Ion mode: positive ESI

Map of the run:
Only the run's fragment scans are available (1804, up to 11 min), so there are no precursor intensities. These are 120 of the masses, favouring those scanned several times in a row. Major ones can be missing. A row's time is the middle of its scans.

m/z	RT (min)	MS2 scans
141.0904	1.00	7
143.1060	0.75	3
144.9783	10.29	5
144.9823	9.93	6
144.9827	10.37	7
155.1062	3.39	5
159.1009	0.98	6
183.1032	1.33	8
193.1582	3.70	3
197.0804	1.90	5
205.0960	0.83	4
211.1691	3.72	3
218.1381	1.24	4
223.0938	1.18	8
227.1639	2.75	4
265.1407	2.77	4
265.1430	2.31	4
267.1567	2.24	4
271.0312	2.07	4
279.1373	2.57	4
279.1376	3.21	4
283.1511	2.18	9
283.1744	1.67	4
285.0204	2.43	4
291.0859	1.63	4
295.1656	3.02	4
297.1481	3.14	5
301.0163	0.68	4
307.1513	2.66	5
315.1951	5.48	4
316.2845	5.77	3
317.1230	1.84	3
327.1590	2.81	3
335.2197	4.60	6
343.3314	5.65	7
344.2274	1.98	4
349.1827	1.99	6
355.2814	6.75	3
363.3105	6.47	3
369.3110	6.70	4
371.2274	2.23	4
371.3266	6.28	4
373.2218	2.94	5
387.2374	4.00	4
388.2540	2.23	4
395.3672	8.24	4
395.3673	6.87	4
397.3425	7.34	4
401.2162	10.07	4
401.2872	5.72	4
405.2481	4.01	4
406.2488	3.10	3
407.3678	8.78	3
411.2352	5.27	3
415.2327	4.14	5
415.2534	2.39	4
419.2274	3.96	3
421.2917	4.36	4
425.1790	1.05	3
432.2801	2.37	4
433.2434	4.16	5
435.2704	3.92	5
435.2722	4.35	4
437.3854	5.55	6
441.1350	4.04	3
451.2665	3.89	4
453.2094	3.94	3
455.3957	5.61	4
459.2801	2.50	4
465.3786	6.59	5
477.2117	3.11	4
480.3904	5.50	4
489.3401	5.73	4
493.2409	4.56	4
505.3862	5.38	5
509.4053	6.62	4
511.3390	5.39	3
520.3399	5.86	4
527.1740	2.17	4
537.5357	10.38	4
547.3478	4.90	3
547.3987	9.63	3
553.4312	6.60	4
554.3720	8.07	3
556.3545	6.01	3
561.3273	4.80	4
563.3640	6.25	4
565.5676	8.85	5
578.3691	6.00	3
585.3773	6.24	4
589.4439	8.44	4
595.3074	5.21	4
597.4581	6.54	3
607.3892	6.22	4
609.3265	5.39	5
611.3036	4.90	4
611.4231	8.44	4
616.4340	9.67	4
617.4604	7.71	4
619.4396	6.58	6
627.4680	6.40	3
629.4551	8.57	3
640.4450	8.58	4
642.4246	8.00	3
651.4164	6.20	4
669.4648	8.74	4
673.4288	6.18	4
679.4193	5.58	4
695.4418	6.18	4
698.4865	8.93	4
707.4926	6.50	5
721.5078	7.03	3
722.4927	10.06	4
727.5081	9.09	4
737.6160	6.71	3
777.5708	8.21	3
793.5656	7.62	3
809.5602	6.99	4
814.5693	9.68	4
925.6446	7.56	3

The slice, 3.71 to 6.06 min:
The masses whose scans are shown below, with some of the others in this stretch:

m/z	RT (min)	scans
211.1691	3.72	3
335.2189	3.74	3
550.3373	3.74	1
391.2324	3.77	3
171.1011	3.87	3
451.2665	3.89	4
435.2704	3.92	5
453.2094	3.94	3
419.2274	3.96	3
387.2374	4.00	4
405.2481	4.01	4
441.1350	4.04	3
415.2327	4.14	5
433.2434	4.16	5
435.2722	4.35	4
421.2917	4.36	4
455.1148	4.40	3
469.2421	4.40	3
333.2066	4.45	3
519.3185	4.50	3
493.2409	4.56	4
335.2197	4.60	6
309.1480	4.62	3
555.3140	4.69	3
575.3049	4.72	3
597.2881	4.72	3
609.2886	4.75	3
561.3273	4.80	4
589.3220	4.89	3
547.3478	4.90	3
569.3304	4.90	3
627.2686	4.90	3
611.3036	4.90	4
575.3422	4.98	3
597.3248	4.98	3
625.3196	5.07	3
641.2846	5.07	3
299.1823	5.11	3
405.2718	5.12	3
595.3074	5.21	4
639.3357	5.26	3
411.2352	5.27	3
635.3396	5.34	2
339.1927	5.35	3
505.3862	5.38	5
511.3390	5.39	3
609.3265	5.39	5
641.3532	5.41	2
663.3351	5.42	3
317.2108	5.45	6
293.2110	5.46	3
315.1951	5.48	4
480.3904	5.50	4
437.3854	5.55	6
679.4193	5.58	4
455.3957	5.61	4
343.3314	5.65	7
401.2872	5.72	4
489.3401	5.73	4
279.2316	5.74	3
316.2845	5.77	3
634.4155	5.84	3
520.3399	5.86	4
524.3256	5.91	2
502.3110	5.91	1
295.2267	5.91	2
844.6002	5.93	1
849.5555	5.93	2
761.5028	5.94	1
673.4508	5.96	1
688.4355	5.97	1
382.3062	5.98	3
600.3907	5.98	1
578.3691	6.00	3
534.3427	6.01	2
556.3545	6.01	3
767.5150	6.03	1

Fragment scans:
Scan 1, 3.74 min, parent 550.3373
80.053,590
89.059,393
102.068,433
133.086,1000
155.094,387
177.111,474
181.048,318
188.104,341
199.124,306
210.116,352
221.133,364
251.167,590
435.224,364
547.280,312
Small ions: 133.086 C6H13O3+, 89.059 C4H9O2+.

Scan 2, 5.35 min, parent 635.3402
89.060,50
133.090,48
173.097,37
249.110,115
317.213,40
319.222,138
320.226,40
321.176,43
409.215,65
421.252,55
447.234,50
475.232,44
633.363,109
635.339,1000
Best ion formula, uncertain: C30H47N6O9+. The call may need more than this one scan.
Assigned peaks: 635.339: C30H47N6O9+ (precursor) | 321.176: C12H25N4O6+ | 319.222: C15H31N2O5+ | 317.213: C23H27N+• | 89.060: C4H9O2+

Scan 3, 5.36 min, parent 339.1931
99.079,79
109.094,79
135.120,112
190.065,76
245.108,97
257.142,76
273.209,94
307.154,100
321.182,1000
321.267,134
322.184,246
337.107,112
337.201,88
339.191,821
Tentatively CC(C)(O)c1ccc2c(c1)CCC1C(C)(C(=O)O)CCCC21C (C20H28O3, [M+Na]+).
Assigned peaks: 339.191: C20H28NaO3+ (precursor) | 321.182: C20H26NaO2+ (H2O lost)
Structure candidates for C20H28O3 [M+Na]+, most likely first: CC(C)(O)c1ccc2c(c1)CCC1C(C)(C(=O)O)CCCC21C: 0.58 | none of these: 0.42

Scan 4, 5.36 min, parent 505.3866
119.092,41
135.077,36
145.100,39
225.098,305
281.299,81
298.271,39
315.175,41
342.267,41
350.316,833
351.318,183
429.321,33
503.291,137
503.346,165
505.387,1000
Best ion formula, uncertain: C31H53O5+. This scan alone may not settle the call.
Assigned peaks: 505.387: C31H53O5+ (precursor) | 145.100: C11H13+

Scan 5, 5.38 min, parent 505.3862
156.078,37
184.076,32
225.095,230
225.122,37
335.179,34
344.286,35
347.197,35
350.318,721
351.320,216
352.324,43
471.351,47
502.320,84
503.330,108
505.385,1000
Best ion formula, uncertain: C31H53O5+. This scan alone may not settle the call.

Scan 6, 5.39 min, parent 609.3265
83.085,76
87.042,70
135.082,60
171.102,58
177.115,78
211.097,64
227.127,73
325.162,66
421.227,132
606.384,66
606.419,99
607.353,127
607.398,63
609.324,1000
Best ion formula, uncertain: C30H50NaO11+. This ion alone may not settle the call.

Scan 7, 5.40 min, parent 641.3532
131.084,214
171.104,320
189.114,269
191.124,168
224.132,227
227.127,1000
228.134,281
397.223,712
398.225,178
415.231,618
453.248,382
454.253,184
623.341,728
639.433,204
Best ion formula, uncertain: C33H53O12+. This ion alone may not settle the call.

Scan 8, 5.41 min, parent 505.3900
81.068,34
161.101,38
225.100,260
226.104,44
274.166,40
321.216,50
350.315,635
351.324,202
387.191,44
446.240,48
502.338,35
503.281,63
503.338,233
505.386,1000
Best ion formula, uncertain: C31H53O5+. This scan alone may not settle the call.

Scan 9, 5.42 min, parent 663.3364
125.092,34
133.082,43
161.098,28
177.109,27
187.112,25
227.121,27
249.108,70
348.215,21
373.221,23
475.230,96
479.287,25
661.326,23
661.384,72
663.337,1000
Best ion formula, uncertain: C33H52NaO12+. This scan alone may not settle the call.

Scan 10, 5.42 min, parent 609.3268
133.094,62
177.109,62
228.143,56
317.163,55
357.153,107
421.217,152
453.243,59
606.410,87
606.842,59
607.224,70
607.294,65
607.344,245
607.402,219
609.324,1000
Best ion formula, uncertain: C30H50NaO11+. This ion alone may not settle the call.

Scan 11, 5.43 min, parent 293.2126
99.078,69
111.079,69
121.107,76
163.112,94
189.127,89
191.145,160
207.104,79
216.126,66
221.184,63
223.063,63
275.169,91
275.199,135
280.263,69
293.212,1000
Best ion formula, uncertain: C18H29O3+. This scan alone may not settle the call.

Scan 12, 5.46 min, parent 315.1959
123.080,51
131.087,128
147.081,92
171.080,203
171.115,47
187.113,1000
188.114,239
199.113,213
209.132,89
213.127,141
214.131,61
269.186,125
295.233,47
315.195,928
Composition C20H27O3+; not identified further. This scan alone may not settle the call.

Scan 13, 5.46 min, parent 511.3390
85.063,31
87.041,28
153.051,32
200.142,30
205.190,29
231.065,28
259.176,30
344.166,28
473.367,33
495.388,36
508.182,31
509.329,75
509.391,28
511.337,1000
Best ion formula, uncertain: C30H48NaO5+. This scan alone may not settle the call.

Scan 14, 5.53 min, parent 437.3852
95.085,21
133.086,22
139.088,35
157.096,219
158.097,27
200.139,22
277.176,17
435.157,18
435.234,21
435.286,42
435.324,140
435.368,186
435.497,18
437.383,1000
Small ions: 133.086 C6H13O3+.

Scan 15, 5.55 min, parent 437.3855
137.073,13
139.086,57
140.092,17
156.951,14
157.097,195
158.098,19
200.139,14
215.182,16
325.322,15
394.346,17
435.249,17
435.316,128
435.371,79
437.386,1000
Small ions: 157.097 C7H13N2O2+, 139.086 C7H11N2O+.

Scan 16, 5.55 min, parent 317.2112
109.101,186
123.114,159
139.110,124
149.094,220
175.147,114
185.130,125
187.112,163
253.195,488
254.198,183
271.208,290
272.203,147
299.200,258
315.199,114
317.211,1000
Composition C20H29O3+; not identified further.

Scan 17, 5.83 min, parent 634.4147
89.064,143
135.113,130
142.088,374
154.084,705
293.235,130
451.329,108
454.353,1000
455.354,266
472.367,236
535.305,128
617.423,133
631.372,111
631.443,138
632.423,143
Neutral losses: C6H12O6 to 454.353.

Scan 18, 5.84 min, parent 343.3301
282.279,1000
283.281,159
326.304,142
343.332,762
Best ion formula, uncertain: C20H43N2O2+. This scan alone may not settle the call.
Assigned peaks: 343.332: C20H43N2O2+ (precursor) | 326.304: C20H40NO2+ (NH3 lost) | 282.279: C18H36NO+ (C2H7NO lost)

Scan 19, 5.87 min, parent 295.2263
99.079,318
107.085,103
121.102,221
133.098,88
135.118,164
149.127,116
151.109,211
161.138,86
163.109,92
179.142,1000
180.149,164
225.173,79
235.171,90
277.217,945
Composition C18H31O3+; not identified further. This scan alone may not settle the call.

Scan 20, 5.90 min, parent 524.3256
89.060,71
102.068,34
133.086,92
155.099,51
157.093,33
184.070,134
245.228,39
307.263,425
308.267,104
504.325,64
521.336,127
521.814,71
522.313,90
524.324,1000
Small ions: 133.086 C6H13O3+, 89.060 C4H9O2+.

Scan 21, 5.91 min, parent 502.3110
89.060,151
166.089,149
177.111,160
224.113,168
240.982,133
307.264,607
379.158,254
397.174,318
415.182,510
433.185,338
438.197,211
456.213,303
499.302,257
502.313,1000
Best ion formula, uncertain: C27H45NNaO6+. This scan alone may not settle the call. Some main peaks are unassigned, so the spectrum may be mixed.

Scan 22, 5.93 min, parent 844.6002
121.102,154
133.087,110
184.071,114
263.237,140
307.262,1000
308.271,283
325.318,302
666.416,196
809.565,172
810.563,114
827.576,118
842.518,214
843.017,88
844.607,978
Neutral losses: H2O + NH3 to 809.565. Small ions: 121.102 C9H13+.

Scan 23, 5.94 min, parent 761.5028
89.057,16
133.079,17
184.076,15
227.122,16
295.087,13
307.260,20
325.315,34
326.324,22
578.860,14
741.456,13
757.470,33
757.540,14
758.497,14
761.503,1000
Not annotated.

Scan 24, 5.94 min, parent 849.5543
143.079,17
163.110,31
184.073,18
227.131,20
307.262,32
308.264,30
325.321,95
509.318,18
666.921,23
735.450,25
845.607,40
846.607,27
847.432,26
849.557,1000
Unassigned.

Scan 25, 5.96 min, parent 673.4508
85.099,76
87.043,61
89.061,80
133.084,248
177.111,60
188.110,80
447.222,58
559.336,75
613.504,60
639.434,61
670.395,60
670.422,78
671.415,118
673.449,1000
Best ion formula, uncertain: C34H66NaO11+. The call may need more than this one scan.

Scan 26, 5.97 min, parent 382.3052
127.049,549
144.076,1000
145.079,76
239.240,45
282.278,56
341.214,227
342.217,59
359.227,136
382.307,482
Best ion formula, uncertain: C21H40N3O3+. This scan alone may not settle the call.
Assigned peaks: 382.307: C21H40N3O3+ (precursor) | 282.278: C18H36NO+ | 144.076: C5H10N3O2+ | 127.049: C5H7N2O2+

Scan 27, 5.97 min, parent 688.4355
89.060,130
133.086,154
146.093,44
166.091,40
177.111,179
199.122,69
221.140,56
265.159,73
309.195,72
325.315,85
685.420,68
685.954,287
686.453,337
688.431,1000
Small ions: 133.086 C6H13O3+, 89.060 C4H9O2+.

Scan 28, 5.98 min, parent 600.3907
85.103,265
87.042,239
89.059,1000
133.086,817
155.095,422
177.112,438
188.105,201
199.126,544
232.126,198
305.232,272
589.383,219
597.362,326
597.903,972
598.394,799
Small ions: 133.086 C6H13O3+, 89.059 C4H9O2+.

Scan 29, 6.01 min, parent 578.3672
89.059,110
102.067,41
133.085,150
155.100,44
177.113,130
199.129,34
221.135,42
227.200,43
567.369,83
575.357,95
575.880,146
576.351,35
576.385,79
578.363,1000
No confident match or formula.

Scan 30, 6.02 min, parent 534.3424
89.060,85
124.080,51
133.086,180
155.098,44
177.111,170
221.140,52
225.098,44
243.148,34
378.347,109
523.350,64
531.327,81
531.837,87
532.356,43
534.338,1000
Small ions: 133.086 C6H13O3+, 89.060 C4H9O2+.

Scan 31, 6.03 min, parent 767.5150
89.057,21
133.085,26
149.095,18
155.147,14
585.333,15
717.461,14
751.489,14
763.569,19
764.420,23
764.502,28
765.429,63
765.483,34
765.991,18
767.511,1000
Best ion formula, uncertain: C37H76NaO14+. This ion alone may not settle the call.

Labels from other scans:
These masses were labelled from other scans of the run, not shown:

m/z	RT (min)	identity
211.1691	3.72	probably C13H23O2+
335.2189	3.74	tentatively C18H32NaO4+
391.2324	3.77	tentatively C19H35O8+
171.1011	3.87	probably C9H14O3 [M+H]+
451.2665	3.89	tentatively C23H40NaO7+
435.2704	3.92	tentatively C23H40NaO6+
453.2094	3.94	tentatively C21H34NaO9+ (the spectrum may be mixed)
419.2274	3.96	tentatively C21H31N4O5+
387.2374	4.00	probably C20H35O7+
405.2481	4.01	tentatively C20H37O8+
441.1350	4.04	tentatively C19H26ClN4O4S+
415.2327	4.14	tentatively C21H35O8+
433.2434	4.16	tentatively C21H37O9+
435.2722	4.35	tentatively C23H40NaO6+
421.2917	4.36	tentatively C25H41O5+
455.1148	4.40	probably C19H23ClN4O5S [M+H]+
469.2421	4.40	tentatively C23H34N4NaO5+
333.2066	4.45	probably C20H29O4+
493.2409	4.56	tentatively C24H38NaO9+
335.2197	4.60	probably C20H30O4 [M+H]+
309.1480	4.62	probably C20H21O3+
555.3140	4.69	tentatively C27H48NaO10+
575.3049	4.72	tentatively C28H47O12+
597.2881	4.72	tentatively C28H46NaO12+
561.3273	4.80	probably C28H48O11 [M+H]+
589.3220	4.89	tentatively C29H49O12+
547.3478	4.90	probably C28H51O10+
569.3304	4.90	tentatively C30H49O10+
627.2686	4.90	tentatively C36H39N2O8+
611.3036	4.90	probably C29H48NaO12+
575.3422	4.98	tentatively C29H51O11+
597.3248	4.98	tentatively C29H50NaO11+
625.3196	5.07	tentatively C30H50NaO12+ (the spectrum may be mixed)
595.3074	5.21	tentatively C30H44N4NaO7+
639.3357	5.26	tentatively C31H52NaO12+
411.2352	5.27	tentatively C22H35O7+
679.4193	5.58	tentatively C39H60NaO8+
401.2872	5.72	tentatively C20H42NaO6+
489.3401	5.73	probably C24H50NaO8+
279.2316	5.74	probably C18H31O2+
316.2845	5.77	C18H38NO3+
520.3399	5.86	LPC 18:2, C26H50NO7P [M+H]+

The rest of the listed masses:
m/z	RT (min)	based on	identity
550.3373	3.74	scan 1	unknown
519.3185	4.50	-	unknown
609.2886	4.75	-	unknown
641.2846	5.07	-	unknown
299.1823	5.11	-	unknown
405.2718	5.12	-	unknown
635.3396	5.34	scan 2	tentatively C30H47N6O9+
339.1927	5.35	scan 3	tentatively CC(C)(O)c1ccc2c(c1)CCC1C(C)(C(=O)O)CCCC21C, C20H28O3 [M+Na]+
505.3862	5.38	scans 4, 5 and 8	tentatively C31H53O5+
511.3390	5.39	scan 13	tentatively C30H48NaO5+
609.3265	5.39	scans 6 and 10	tentatively C30H50NaO11+
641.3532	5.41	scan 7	tentatively C33H53O12+
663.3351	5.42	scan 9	tentatively C33H52NaO12+
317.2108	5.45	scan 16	probably C20H29O3+
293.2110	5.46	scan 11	tentatively C18H29O3+
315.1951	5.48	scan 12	probably C20H27O3+
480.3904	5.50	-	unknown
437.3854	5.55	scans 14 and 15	unknown
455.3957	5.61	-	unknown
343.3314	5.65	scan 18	tentatively C20H43N2O2+
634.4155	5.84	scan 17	unknown
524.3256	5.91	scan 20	unknown
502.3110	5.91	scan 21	tentatively C27H45NNaO6+ (the spectrum may be mixed)
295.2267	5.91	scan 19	probably C18H31O3+
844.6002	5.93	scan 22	unknown
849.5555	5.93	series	probably an ethoxylated polymer, in a series with steps of C2H4O
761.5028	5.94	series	probably an ethoxylated polymer, in a series with steps of C2H4O
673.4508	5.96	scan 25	tentatively C34H66NaO11+, in a PEG-type series, so probably a contaminant
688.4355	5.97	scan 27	unknown
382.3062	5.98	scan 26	tentatively C21H40N3O3+
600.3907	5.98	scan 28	unknown
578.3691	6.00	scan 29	unknown
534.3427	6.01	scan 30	unknown
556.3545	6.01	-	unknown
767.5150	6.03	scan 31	tentatively C37H76NaO14+